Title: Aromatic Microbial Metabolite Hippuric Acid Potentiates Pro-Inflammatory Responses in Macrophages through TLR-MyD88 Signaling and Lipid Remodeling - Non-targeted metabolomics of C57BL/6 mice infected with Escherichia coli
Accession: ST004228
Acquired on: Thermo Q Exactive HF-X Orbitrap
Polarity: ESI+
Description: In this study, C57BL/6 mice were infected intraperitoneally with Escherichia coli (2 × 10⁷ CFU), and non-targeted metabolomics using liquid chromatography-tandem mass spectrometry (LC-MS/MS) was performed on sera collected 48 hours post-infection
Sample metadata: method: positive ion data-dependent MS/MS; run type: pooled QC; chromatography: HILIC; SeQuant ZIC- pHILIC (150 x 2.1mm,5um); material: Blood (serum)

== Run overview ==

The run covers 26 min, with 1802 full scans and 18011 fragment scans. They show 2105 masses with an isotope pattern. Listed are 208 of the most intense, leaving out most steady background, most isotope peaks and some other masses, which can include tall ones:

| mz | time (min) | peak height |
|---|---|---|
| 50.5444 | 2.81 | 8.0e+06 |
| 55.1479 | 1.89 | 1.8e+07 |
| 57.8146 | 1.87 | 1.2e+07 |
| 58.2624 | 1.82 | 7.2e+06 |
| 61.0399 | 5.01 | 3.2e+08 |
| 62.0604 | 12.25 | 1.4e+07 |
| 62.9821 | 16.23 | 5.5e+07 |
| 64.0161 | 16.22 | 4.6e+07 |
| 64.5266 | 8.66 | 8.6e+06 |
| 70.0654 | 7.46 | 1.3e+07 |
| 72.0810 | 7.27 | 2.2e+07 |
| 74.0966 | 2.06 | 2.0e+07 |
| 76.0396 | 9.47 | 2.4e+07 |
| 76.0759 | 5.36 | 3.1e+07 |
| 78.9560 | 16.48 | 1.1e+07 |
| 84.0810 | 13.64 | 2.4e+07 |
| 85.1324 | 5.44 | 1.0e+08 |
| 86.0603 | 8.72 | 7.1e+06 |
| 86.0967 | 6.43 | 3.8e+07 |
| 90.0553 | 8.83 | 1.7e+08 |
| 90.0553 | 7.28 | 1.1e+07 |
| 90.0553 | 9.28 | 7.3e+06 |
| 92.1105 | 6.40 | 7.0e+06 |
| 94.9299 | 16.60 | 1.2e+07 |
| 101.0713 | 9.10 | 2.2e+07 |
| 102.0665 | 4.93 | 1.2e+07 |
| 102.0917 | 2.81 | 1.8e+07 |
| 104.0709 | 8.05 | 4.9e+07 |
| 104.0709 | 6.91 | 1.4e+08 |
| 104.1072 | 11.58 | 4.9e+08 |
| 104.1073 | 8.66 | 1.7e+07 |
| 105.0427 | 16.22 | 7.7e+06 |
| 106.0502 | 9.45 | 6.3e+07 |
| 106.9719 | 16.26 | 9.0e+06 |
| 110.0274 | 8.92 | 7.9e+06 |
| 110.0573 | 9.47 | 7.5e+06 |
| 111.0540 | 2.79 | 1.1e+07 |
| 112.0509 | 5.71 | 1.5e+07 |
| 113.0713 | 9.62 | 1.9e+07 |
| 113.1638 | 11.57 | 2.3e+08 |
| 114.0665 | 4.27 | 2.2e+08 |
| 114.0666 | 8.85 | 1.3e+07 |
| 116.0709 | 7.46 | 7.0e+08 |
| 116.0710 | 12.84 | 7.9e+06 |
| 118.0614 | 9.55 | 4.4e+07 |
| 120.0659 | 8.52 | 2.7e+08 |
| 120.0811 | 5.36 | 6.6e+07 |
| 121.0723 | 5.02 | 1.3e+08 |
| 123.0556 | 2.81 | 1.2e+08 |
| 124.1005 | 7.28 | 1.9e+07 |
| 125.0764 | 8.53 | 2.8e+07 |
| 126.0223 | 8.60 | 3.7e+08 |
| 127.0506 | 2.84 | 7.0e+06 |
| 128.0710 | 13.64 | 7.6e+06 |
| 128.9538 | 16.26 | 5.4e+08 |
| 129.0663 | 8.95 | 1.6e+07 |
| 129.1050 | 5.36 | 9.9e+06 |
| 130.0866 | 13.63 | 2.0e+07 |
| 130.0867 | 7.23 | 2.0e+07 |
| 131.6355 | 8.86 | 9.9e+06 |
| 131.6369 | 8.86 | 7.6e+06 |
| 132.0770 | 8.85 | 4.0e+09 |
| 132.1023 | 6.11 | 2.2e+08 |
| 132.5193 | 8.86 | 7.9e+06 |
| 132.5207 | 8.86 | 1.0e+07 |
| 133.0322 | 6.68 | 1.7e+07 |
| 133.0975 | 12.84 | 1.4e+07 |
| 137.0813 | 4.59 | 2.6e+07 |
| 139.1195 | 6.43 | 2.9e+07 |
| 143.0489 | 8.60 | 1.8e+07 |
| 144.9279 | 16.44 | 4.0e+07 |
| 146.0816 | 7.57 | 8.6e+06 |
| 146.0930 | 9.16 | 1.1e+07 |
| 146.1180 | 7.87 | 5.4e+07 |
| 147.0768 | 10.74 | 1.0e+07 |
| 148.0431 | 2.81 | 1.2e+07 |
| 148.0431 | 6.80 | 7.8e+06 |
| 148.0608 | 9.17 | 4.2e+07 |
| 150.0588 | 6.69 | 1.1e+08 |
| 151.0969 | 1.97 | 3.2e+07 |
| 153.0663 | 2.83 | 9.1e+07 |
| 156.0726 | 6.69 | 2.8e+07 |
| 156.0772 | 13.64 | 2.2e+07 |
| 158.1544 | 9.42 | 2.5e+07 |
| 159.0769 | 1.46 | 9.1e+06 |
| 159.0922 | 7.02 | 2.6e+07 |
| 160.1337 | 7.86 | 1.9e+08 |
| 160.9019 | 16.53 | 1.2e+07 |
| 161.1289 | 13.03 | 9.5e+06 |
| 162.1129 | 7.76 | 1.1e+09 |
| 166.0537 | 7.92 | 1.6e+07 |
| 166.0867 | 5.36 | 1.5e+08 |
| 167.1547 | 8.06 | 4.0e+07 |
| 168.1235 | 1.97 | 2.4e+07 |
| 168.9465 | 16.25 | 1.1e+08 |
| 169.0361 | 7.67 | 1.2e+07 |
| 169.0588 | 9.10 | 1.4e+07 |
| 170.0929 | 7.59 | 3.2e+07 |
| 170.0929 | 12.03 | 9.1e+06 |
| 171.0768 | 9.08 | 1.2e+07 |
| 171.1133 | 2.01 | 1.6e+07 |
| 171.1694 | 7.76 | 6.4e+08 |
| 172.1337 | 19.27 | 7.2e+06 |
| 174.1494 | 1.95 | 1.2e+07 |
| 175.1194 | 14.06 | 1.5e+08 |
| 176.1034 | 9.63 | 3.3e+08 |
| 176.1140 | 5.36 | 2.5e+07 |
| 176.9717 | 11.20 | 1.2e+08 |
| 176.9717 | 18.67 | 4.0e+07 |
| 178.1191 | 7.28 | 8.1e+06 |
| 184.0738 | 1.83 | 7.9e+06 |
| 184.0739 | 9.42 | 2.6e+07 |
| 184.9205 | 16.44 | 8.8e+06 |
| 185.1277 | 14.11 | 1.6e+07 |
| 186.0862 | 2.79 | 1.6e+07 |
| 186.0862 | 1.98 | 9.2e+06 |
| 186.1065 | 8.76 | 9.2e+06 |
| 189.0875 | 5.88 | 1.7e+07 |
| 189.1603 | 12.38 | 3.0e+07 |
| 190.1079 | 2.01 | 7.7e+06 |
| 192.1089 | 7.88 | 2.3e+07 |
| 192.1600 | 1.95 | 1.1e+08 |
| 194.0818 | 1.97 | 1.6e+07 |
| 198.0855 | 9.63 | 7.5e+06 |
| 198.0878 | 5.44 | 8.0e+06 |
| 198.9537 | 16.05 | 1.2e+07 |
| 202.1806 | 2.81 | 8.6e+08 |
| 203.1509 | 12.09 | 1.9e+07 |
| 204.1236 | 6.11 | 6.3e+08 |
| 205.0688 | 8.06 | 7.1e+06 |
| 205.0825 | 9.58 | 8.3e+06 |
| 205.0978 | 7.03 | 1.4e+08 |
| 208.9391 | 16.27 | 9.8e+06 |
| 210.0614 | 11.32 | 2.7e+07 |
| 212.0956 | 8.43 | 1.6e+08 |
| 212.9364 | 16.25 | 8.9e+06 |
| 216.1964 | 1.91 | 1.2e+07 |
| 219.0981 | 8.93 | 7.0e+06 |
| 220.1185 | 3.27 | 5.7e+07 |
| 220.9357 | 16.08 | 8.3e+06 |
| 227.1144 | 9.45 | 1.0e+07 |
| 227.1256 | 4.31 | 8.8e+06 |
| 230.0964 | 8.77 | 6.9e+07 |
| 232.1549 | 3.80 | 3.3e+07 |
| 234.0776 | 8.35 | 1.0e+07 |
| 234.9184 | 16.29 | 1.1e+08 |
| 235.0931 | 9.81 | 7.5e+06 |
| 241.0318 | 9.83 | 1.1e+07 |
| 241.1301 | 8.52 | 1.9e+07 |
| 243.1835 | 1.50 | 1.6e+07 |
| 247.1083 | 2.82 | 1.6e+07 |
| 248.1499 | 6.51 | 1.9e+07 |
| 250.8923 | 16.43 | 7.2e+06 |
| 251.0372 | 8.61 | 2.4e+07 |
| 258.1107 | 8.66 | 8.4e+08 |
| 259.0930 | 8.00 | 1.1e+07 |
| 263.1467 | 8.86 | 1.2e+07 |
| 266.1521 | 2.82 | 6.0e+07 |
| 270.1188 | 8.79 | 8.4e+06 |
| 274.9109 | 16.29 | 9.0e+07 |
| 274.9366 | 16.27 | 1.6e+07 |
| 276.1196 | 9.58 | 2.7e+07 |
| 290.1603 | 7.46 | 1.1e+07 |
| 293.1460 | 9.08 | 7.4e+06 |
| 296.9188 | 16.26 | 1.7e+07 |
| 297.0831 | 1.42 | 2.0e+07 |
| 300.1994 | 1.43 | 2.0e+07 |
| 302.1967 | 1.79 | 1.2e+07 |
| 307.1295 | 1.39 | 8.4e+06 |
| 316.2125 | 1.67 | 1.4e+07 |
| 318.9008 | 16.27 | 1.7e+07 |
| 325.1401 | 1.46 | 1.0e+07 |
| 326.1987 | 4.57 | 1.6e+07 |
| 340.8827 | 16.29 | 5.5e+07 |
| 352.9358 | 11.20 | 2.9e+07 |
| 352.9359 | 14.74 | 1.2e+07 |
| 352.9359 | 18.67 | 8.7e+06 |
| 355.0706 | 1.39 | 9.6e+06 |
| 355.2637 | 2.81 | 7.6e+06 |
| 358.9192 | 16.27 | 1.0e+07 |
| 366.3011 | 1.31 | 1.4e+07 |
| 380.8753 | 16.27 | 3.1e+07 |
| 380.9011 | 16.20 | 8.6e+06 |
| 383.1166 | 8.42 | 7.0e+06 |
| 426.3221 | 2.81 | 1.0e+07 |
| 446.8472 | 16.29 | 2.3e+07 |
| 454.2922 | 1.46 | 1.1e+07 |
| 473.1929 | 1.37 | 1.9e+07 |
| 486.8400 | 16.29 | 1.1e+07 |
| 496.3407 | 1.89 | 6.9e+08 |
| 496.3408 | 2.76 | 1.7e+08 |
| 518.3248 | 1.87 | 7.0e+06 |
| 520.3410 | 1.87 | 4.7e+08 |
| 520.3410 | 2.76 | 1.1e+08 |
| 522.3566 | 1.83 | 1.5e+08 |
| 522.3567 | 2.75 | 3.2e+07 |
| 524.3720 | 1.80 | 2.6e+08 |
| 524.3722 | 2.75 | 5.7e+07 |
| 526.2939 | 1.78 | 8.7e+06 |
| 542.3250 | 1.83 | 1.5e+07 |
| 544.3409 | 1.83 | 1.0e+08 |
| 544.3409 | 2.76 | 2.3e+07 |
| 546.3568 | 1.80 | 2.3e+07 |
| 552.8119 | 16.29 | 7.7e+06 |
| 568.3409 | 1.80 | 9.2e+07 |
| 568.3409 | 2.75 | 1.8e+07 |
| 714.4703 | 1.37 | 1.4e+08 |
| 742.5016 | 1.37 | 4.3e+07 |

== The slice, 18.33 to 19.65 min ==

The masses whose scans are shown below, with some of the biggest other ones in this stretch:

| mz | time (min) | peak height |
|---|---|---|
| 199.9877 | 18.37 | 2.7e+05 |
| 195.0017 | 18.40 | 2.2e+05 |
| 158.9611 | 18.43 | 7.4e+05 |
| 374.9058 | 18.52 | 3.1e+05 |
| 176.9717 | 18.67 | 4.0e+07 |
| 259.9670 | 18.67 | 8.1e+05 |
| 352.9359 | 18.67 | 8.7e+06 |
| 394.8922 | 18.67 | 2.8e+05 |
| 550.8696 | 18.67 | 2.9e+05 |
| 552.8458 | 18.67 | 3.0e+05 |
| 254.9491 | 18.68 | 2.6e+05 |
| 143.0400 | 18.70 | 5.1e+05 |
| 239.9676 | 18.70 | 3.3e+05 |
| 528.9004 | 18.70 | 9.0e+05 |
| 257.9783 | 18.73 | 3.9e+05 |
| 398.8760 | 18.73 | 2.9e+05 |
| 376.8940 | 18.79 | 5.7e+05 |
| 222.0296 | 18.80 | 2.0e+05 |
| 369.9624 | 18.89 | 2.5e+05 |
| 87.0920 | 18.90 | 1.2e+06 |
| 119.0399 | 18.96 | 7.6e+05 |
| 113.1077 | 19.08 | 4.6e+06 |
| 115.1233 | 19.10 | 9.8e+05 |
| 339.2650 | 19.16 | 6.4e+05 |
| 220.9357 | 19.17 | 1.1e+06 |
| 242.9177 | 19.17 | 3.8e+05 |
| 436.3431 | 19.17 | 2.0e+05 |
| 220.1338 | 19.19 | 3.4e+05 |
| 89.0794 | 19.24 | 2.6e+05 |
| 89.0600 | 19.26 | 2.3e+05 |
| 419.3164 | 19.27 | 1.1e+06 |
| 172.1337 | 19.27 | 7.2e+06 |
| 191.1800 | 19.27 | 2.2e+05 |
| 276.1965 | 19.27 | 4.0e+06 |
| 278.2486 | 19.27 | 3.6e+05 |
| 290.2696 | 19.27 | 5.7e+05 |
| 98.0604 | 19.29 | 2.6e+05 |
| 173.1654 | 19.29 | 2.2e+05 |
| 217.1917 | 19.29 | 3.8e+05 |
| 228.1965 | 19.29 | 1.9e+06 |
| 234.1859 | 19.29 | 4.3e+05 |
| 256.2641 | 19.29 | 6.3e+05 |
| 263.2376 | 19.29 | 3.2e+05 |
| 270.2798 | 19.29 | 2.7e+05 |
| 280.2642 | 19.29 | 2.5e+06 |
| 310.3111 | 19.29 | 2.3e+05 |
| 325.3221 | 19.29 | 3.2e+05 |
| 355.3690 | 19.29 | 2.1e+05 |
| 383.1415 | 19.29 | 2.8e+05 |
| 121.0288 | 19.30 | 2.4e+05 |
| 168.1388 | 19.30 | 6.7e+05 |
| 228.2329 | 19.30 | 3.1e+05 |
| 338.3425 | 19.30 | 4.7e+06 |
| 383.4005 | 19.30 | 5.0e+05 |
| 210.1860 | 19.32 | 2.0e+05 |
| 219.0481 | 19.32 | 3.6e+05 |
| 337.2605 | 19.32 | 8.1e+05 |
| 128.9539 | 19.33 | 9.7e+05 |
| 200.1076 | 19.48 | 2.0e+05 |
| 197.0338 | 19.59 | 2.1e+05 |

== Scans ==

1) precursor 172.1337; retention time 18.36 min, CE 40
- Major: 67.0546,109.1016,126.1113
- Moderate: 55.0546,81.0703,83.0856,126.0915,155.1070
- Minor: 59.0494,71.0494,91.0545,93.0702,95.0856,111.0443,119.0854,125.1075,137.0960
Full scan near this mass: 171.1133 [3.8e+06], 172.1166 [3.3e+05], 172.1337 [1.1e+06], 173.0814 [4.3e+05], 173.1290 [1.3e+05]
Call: The ion is C9H18NO2+. Confidence 1.00.
Assigned peaks: m/z 155.1070 C9H15O2+ (loss of NH3); m/z 137.0960 C9H13O+ (loss of H2O + NH3); m/z 119.0854 C9H11+ (loss of 2 H2O + NH3); m/z 109.1016 C8H13+ (loss of CH5NO2); m/z 95.0856 C7H11+ (loss of C2H7NO2); m/z 93.0702 C7H9+; m/z 91.0545 C7H7+; m/z 83.0856 C6H11+ (loss of C3H7NO2); m/z 81.0703 C6H9+ (loss of C3H9NO2); m/z 71.0494 C4H7O+ (loss of C5H11NO); m/z 67.0546 C5H7+ (loss of C4H11NO2); m/z 59.0494 C3H7O+ (loss of C6H11NO); m/z 55.0546 C4H7+ (loss of C5H11NO2)

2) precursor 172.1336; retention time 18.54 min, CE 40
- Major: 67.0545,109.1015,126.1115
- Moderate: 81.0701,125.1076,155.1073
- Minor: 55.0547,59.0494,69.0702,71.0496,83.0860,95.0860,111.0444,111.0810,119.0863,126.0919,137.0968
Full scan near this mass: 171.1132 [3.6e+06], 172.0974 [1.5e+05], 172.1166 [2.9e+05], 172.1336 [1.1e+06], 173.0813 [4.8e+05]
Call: The ion is C9H18NO2+. Confidence 1.00.
Assigned peaks: m/z 155.1073 C9H15O2+ (loss of NH3); m/z 137.0968 C9H13O+ (loss of H2O + NH3); m/z 119.0863 C9H11+ (loss of 2 H2O + NH3); m/z 111.0810 C7H11O+ (loss of C2H7NO); m/z 109.1015 C8H13+ (loss of CH5NO2); m/z 95.0860 C7H11+ (loss of C2H7NO2); m/z 83.0860 C6H11+ (loss of C3H7NO2); m/z 81.0701 C6H9+ (loss of C3H9NO2); m/z 71.0496 C4H7O+ (loss of C5H11NO); m/z 69.0702 C5H9+ (loss of C4H9NO2); m/z 67.0545 C5H7+ (loss of C4H11NO2); m/z 59.0494 C3H7O+ (loss of C6H11NO); m/z 55.0547 C4H7+ (loss of C5H11NO2)

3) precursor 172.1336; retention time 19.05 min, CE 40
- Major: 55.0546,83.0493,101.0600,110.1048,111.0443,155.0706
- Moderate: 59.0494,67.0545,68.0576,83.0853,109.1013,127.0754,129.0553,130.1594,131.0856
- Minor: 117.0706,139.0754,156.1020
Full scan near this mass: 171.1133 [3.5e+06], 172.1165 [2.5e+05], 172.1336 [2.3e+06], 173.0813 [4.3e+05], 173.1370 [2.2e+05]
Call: The ion is C9H18NO2+. Some main peaks are unassigned, so the spectrum may be mixed.

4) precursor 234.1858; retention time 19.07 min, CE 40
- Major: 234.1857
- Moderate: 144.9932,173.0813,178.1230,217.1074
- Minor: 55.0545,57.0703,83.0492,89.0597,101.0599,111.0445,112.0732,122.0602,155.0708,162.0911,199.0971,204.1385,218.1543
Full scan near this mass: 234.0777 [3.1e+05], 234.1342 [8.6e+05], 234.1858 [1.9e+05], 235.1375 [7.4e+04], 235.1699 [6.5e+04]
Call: Tentative composition C15H24NO+. The spectrum may be mixed.

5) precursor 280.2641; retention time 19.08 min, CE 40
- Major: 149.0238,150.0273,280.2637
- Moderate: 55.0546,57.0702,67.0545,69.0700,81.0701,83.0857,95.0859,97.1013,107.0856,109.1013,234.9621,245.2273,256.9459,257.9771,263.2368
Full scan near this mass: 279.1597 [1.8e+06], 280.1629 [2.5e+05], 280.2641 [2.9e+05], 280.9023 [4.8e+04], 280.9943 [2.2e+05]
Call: The ion is C18H34NO+. Confidence 0.98.
Assigned peaks: m/z 280.2637 C18H34NO+ precursor; m/z 263.2368 C18H31O+ (loss of NH3); m/z 245.2273 C18H29+ (loss of H2O + NH3); m/z 109.1013 C8H13+ (loss of C10H21NO); m/z 107.0856 C8H11+ (loss of C10H23NO); m/z 97.1013 C7H13+ (loss of C11H21NO); m/z 95.0859 C7H11+ (loss of C11H23NO); m/z 83.0857 C6H11+ (loss of C12H23NO); m/z 81.0701 C6H9+ (loss of C12H25NO); m/z 69.0700 C5H9+; m/z 67.0545 C5H7+; m/z 57.0702 C4H9+; m/z 55.0546 C4H7+

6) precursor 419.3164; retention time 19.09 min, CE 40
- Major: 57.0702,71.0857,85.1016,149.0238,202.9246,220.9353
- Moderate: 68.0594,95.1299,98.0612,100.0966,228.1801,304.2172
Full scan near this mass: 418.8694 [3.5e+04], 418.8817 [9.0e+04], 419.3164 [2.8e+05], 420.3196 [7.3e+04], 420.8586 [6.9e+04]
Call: Likely formula C26H42O4 ([M+H]+, ion C26H43O4+). The call may need more than this one scan. Confidence 0.71.
Assigned peaks: m/z 149.0238 C8H5O3+; m/z 85.1016 C6H13+; m/z 71.0857 C5H11+; m/z 57.0702 C4H9+

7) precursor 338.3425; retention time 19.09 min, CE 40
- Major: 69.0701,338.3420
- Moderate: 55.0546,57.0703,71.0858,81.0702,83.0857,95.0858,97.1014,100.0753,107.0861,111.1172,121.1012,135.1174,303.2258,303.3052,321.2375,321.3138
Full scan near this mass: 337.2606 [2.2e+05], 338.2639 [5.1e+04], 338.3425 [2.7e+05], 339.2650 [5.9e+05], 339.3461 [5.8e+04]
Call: Probably FA 22:1 amide, C22H43NO, as [M+H]+. Confidence 0.82.
Assigned peaks: m/z 338.3420 C22H44NO+ precursor; m/z 303.3052 C22H39+ (loss of H2O + NH3); m/z 135.1174 C10H15+; m/z 121.1012 C9H13+; m/z 111.1172 C8H15+; m/z 107.0861 C8H11+; m/z 100.0753 C5H10NO+; m/z 97.1014 C7H13+; m/z 95.0858 C7H11+; m/z 83.0857 C6H11+; m/z 81.0702 C6H9+; m/z 71.0858 C5H11+; m/z 69.0701 C5H9+; m/z 57.0703 C4H9+; m/z 55.0546 C4H7+

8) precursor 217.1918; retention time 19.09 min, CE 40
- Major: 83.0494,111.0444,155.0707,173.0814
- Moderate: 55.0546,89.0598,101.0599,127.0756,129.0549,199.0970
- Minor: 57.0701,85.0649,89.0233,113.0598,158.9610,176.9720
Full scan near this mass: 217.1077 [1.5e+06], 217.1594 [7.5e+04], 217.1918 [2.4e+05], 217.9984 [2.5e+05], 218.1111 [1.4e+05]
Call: Tentative composition C11H25N2O2+. Another ion of the same compound would help confirm this. The spectrum may be mixed.

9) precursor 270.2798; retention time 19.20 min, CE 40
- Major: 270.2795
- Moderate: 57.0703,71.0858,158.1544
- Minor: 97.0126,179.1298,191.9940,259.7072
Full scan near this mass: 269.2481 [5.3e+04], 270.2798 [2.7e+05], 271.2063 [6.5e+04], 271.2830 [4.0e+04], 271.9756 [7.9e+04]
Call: Likely formula C17H35NO ([M+H]+, ion C17H36NO+). Confidence 0.96.
Chance of each structure for C17H35NO [M+H]+: N,N-bis(2-ethylhexyl)formamide, CCCCC(CC)CN(C=O)CC(CC)CCCC, p=0.28; N,N-dioctylformamide, CCCCCCCCN(C=O)CCCCCCCC, p=0.06; N-octylnonanamide, CCCCCCCCNC(=O)CCCCCCCC, p=0.04; not listed, p=0.62
Assigned peaks: m/z 270.2795 C17H36NO+ precursor; m/z 158.1544 C9H20NO+ (loss of C8H16); m/z 71.0858 C5H11+ (loss of C12H25NO); m/z 57.0703 C4H9+

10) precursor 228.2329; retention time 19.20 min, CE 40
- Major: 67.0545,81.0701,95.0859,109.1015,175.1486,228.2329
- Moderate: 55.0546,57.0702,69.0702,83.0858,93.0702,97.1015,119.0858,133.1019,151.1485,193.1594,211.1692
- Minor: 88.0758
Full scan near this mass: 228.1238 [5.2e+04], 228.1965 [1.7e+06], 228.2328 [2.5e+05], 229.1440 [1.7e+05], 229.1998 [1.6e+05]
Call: The ion is C14H30NO+. Confidence 0.97.
Assigned peaks: m/z 228.2329 C14H30NO+ precursor; m/z 151.1485 C11H19+; m/z 109.1015 C8H13+; m/z 97.1015 C7H13+ (loss of C7H17NO); m/z 95.0859 C7H11+; m/z 93.0702 C7H9+; m/z 88.0758 C4H10NO+ (loss of C10H20); m/z 83.0858 C6H11+ (loss of C8H19NO); m/z 81.0701 C6H9+; m/z 69.0702 C5H9+ (loss of C9H21NO); m/z 67.0545 C5H7+; m/z 57.0702 C4H9+ (loss of C10H21NO); m/z 55.0546 C4H7+ (loss of C10H23NO)

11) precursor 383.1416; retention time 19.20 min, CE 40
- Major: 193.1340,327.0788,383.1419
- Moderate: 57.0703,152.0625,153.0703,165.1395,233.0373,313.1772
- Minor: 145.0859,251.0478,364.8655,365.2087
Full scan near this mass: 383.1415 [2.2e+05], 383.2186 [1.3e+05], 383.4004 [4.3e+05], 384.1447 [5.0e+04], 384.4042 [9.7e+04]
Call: Likely formula C22H23O4P ([M+H]+, ion C22H24O4P+). Confidence 0.92.
Chance of each structure for C22H23O4P [M+H]+: (2-tert-butylphenyl) diphenyl phosphate, CC(C)(C)c1ccccc1OP(=O)(Oc1ccccc1)Oc1ccccc1, p=0.31; (4-tert-butylphenyl) diphenyl phosphate, CC(C)(C)c1ccc(OP(=O)(Oc2ccccc2)Oc2ccccc2)cc1, p=0.22; not listed, p=0.47
Assigned peaks: m/z 383.1419 C22H24O4P+ precursor; m/z 327.0788 C18H16O4P+ (loss of C4H8); m/z 251.0478 C12H12O4P+ (loss of C10H12); m/z 233.0373 C12H10O3P+ (loss of C10H14O); m/z 153.0703 C12H9+; m/z 57.0703 C4H9+

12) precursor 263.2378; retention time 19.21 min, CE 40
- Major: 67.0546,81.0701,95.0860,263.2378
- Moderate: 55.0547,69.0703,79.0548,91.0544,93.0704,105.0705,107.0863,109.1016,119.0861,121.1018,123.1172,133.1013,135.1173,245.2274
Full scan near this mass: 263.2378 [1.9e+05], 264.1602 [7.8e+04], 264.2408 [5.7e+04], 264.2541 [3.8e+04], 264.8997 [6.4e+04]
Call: The ion is C18H31O+. Confidence 1.00. Likely class: Fatty Acyls.
Assigned peaks: m/z 263.2378 C18H31O+ precursor; m/z 245.2274 C18H29+ (loss of H2O); m/z 135.1173 C10H15+ (loss of C8H16O); m/z 133.1013 C10H13+ (loss of C8H18O); m/z 123.1172 C9H15+ (loss of C9H16O); m/z 121.1018 C9H13+ (loss of C9H18O); m/z 119.0861 C9H11+ (loss of C9H20O); m/z 109.1016 C8H13+ (loss of C10H18O); m/z 107.0863 C8H11+ (loss of C10H20O); m/z 105.0705 C8H9+ (loss of C10H22O); m/z 95.0860 C7H11+ (loss of C11H20O); m/z 93.0704 C7H9+ (loss of C11H22O); m/z 91.0544 C7H7+ (loss of C11H24O); m/z 81.0701 C6H9+ (loss of C12H22O); m/z 79.0548 C6H7+ (loss of C12H24O); m/z 69.0703 C5H9+ (loss of C13H22O); m/z 67.0546 C5H7+ (loss of C13H24O); m/z 55.0547 C4H7+

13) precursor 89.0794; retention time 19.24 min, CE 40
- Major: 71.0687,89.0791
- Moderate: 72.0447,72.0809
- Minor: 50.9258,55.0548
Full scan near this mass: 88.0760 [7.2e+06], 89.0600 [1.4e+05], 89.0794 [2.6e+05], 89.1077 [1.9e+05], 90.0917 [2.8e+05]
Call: Tentative composition C4H10NO+. The selected precursor is its M+1 isotope peak. The spectrum may be mixed.

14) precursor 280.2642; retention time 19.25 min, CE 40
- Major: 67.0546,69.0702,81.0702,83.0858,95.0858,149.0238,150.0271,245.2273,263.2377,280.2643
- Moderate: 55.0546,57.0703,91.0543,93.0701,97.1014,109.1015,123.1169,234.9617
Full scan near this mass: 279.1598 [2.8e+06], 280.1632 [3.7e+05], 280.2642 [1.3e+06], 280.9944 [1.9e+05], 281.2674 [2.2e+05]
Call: The ion is C18H34NO+. Confidence 0.97.
Assigned peaks: m/z 280.2643 C18H34NO+ precursor; m/z 263.2377 C18H31O+ (loss of NH3); m/z 245.2273 C18H29+ (loss of H2O + NH3); m/z 123.1169 C9H15+ (loss of C9H19NO); m/z 109.1015 C8H13+ (loss of C10H21NO); m/z 97.1014 C7H13+ (loss of C11H21NO); m/z 95.0858 C7H11+ (loss of C11H23NO); m/z 93.0701 C7H9+ (loss of C11H25NO); m/z 91.0543 C7H7+; m/z 83.0858 C6H11+ (loss of C12H23NO); m/z 81.0702 C6H9+ (loss of C12H25NO); m/z 69.0702 C5H9+; m/z 67.0546 C5H7+; m/z 57.0703 C4H9+; m/z 55.0546 C4H7+

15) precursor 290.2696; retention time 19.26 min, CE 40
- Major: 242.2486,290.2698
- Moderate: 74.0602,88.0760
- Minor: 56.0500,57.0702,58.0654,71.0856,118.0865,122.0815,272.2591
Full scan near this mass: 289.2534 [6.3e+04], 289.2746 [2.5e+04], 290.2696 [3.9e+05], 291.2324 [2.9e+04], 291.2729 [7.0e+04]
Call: Likely formula C16H35NO3 ([M+H]+, ion C16H36NO3+). Confidence 0.88.
Chance of each structure for C16H35NO3 [M+H]+: N,N-bis(2-hydroxyethyl)dodecan-1-amine oxide, CCCCCCCCCCCC[N+]([O-])(CCO)CCO, p=0.49; not listed, p=0.51
Assigned peaks: m/z 290.2698 C16H36NO3+ precursor; m/z 272.2591 C16H34NO2+ (loss of H2O); m/z 242.2486 C15H32NO+ (loss of CH4O2); m/z 122.0815 C4H12NO3+ (loss of C12H24); m/z 118.0865 C5H12NO2+ (loss of C11H24O); m/z 88.0760 C4H10NO+; m/z 74.0602 C3H8NO+; m/z 71.0856 C5H11+; m/z 58.0654 C3H8N+; m/z 57.0702 C4H9+; m/z 56.0500 C3H6N+

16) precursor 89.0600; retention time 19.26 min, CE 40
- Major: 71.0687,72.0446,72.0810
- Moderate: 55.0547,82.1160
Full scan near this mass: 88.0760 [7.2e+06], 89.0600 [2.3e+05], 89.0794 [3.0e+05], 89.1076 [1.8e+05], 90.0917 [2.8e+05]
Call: Tentative composition C4H9O2+. The spectrum may be mixed.

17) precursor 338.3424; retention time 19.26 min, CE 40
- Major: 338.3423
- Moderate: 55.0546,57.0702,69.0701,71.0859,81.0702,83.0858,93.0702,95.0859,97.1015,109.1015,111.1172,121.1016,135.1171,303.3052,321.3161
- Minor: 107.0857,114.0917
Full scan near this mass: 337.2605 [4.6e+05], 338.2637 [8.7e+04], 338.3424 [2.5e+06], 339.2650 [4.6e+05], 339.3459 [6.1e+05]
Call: Likely formula C22H43NO ([M+H]+, ion C22H44NO+). Confidence 0.94. Likely class: Fatty Acyls.
Assigned peaks: m/z 338.3423 C22H44NO+ precursor; m/z 321.3161 C22H41O+ (loss of NH3); m/z 303.3052 C22H39+ (loss of H2O + NH3); m/z 135.1171 C10H15+; m/z 121.1016 C9H13+; m/z 114.0917 C6H12NO+; m/z 111.1172 C8H15+; m/z 109.1015 C8H13+; m/z 107.0857 C8H11+; m/z 97.1015 C7H13+; m/z 95.0859 C7H11+; m/z 93.0702 C7H9+; m/z 83.0858 C6H11+; m/z 81.0702 C6H9+; m/z 71.0859 C5H11+; m/z 69.0701 C5H9+; m/z 57.0702 C4H9+; m/z 55.0546 C4H7+

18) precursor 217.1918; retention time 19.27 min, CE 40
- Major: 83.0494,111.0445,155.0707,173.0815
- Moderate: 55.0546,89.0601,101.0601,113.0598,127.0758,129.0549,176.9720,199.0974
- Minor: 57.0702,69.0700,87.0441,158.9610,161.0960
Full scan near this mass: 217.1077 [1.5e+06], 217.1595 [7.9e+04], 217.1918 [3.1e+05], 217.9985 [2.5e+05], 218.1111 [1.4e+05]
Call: The ion is C11H25N2O2+. Another ion of the same compound would help confirm this. The spectrum may be mixed.

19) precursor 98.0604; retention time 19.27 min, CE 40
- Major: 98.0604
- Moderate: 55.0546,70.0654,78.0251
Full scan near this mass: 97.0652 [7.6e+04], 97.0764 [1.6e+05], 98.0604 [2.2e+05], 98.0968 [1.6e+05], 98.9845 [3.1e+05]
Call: The ion is C5H8NO+. Confidence 0.97.
Chance of each structure: 3-prop-2-enylaziridin-2-one, C=CCC1NC1=O as [M+H]+, p=0.28; 1-azabicyclo[3.1.0]hexan-2-one, O=C1CCC2CN12 as [M+H]+, p=0.06; 5-(hydroxymethyl)pyrrolidin-2-one, O=C1CCC(CO)N1 as [M+H-H2O]+, p=0.05; not listed, p=0.61
Assigned peaks: m/z 98.0604 C5H8NO+ precursor; m/z 70.0654 C4H8N+ (loss of CO); m/z 55.0546 C4H7+ (loss of HNCO)

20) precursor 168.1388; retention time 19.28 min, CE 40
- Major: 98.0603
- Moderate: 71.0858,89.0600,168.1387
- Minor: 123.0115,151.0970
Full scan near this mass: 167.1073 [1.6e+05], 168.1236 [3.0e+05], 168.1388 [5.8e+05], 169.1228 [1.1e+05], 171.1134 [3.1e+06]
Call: The ion is C10H18NO+. Confidence 0.99.
Chance of each structure: N-(2-methylbutyl)-4-oxopentanamide, CCC(C)CNC(=O)CCC(C)=O as [M+H-H2O]+, p=0.24; C#CCCC(=O)NCC(C)CC as [M+H]+ (in silico), p=0.04; not listed, p=0.72
Assigned peaks: m/z 168.1387 C10H18NO+ precursor; m/z 98.0603 C5H8NO+ (loss of C5H10); m/z 71.0858 C5H11+ (loss of C5H7NO)

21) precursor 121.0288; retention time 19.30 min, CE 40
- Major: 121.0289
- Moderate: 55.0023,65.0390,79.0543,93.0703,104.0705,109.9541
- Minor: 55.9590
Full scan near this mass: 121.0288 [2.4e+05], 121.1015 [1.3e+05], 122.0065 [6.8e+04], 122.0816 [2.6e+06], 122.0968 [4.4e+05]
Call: Tentative composition C7H5O2+.

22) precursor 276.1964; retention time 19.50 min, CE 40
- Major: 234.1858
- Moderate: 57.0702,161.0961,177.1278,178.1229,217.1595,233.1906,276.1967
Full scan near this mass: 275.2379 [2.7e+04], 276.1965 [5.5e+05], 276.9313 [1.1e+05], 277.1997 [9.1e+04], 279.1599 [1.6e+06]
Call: The ion is C17H26NO2+. Confidence 0.93.
Assigned peaks: m/z 276.1967 C17H26NO2+ precursor; m/z 234.1858 C15H24NO+ (loss of C2H2O); m/z 233.1906 C16H25O+ (loss of HNCO); m/z 217.1595 C15H21O+ (loss of C2H5NO); m/z 178.1229 C11H16NO+ (loss of C6H10O); m/z 177.1278 C12H17O+ (loss of C5H9NO); m/z 161.0961 C11H13O+ (loss of C6H13NO); m/z 57.0702 C4H9+

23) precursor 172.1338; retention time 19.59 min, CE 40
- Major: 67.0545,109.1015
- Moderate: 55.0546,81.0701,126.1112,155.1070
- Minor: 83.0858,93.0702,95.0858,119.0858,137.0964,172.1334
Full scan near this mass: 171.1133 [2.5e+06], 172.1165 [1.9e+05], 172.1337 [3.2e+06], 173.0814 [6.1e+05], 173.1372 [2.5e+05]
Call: The ion is C9H18NO2+. Confidence 1.00.
Assigned peaks: m/z 172.1334 C9H18NO2+ precursor; m/z 155.1070 C9H15O2+ (loss of NH3); m/z 137.0964 C9H13O+ (loss of H2O + NH3); m/z 119.0858 C9H11+ (loss of 2 H2O + NH3); m/z 109.1015 C8H13+ (loss of CH5NO2); m/z 95.0858 C7H11+ (loss of C2H7NO2); m/z 93.0702 C7H9+; m/z 83.0858 C6H11+ (loss of C3H7NO2); m/z 81.0701 C6H9+ (loss of C3H9NO2); m/z 67.0545 C5H7+ (loss of C4H11NO2); m/z 55.0546 C4H7+ (loss of C5H11NO2)

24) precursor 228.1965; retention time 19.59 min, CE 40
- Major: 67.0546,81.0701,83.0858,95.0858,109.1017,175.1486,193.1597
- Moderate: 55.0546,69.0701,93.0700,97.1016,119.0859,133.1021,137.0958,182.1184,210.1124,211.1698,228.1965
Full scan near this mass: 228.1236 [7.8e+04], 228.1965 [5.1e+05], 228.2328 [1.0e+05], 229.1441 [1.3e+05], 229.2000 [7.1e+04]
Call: The ion is C13H26NO2+. Confidence 1.00.
Assigned peaks: m/z 228.1965 C13H26NO2+ precursor; m/z 211.1698 C13H23O2+ (loss of NH3); m/z 193.1597 C13H21O+ (loss of H2O + NH3); m/z 175.1486 C13H19+ (loss of 2 H2O + NH3); m/z 133.1021 C10H13+; m/z 119.0859 C9H11+; m/z 109.1017 C8H13+ (loss of C5H13NO2); m/z 97.1016 C7H13+ (loss of C6H13NO2); m/z 95.0858 C7H11+ (loss of C6H15NO2); m/z 93.0700 C7H9+; m/z 83.0858 C6H11+ (loss of C7H15NO2); m/z 81.0701 C6H9+ (loss of C7H17NO2); m/z 69.0701 C5H9+ (loss of C8H17NO2); m/z 67.0546 C5H7+ (loss of C8H19NO2); m/z 55.0546 C4H7+ (loss of C9H19NO2)

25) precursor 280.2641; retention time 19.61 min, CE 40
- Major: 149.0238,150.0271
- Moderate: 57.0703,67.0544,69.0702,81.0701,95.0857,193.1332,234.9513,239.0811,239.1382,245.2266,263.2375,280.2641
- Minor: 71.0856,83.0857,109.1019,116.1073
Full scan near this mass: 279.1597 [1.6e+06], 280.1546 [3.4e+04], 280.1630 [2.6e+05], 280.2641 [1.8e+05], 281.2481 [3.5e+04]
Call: Tentative composition C18H34NO+. Some main peaks are unassigned, so the spectrum may be mixed. The spectrum may be mixed.

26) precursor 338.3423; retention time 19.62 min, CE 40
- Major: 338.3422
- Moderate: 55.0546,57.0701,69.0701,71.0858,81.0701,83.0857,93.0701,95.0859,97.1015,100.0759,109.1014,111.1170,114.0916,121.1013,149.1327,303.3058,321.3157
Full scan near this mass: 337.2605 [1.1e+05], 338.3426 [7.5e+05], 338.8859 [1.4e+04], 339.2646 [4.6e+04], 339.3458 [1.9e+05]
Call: Likely formula C22H43NO ([M+H]+, ion C22H44NO+). Confidence 0.92.
Assigned peaks: m/z 338.3422 C22H44NO+ precursor; m/z 321.3157 C22H41O+ (loss of NH3); m/z 303.3058 C22H39+ (loss of H2O + NH3); m/z 149.1327 C11H17+; m/z 121.1013 C9H13+; m/z 114.0916 C6H12NO+; m/z 111.1170 C8H15+; m/z 109.1014 C8H13+; m/z 100.0759 C5H10NO+; m/z 97.1015 C7H13+; m/z 95.0859 C7H11+; m/z 93.0701 C7H9+; m/z 83.0857 C6H11+; m/z 81.0701 C6H9+; m/z 71.0858 C5H11+; m/z 69.0701 C5H9+; m/z 57.0701 C4H9+; m/z 55.0546 C4H7+

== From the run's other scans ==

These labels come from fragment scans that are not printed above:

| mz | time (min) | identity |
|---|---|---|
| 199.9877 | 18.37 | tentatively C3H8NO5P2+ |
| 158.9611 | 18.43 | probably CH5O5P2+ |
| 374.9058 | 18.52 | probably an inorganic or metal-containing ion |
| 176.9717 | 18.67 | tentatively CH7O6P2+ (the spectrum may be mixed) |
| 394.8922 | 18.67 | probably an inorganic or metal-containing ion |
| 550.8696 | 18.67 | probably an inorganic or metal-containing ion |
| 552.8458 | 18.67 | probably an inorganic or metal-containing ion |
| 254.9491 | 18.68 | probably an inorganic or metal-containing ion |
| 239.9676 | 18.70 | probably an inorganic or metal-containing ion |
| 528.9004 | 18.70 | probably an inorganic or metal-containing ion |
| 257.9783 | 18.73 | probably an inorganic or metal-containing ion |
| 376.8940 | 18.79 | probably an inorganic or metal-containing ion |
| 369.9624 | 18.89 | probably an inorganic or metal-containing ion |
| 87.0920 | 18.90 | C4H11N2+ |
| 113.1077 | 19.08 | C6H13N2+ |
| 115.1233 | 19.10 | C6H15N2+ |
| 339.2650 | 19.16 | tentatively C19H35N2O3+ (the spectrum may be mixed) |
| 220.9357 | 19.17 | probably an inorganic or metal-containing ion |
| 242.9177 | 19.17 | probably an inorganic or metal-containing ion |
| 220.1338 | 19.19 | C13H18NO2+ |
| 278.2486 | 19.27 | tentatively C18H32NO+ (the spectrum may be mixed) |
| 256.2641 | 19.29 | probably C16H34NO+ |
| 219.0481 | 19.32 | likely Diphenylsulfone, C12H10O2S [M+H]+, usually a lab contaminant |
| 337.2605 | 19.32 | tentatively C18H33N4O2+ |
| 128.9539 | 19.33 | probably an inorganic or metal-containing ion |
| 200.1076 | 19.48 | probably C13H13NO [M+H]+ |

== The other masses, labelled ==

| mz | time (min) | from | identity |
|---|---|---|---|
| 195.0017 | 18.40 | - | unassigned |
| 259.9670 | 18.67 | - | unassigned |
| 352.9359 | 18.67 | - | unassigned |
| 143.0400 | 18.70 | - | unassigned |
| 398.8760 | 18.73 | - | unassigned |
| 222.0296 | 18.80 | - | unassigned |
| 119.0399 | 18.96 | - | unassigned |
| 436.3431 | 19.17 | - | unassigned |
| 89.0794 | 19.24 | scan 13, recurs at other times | perhaps an isotope peak of C4H10NO+ (perhaps background, or a peak's tail) |
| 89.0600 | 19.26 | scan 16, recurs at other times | tentatively C4H9O2+ (the spectrum may be mixed) (perhaps background, or a peak's tail) |
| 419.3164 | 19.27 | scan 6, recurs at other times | probably C26H42O4 [M+H]+ (perhaps background, or a peak's tail) |
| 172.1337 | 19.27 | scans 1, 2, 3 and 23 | C9H18NO2+ |
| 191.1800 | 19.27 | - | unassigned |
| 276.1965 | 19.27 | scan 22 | C17H26NO2+ |
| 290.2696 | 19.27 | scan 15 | probably C16H35NO3 [M+H]+ |
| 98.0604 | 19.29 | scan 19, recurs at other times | C5H8NO+ (perhaps background, or a peak's tail) |
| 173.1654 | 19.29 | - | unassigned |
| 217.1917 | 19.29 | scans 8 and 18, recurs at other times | tentatively C11H25N2O2+ (the spectrum may be mixed) (perhaps background, or a peak's tail) |
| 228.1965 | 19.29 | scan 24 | C13H26NO2+ |
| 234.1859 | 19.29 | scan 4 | tentatively C15H24NO+ (the spectrum may be mixed) |
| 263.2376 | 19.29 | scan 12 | C18H31O+ |
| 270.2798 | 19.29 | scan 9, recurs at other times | probably C17H35NO [M+H]+ (perhaps background, or a peak's tail) |
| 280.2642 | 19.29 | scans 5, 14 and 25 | C18H34NO+ |
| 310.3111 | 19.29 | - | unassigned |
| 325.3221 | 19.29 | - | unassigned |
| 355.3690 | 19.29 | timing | probably [M+NH4]+ of the molecule that gives 338.3425 (likely FA 22:1 amide), usually a lab contaminant |
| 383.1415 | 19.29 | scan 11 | probably C22H23O4P [M+H]+ |
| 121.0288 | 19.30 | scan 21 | tentatively C7H5O2+ |
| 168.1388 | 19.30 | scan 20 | C10H18NO+ |
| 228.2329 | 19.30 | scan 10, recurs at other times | C14H30NO+ (perhaps background, or a peak's tail) |
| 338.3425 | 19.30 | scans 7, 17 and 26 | likely FA 22:1 amide, C22H43NO [M+H]+, usually a lab contaminant |
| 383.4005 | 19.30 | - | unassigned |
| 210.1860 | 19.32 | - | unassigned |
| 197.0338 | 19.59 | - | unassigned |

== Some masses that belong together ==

- At 19.30 min, 2 masses probably come from one molecule, likely FA 22:1 amide (C22H43NO), usually a lab contaminant: 338.3425 [M+H]+ and 355.3690 [M+NH4]+.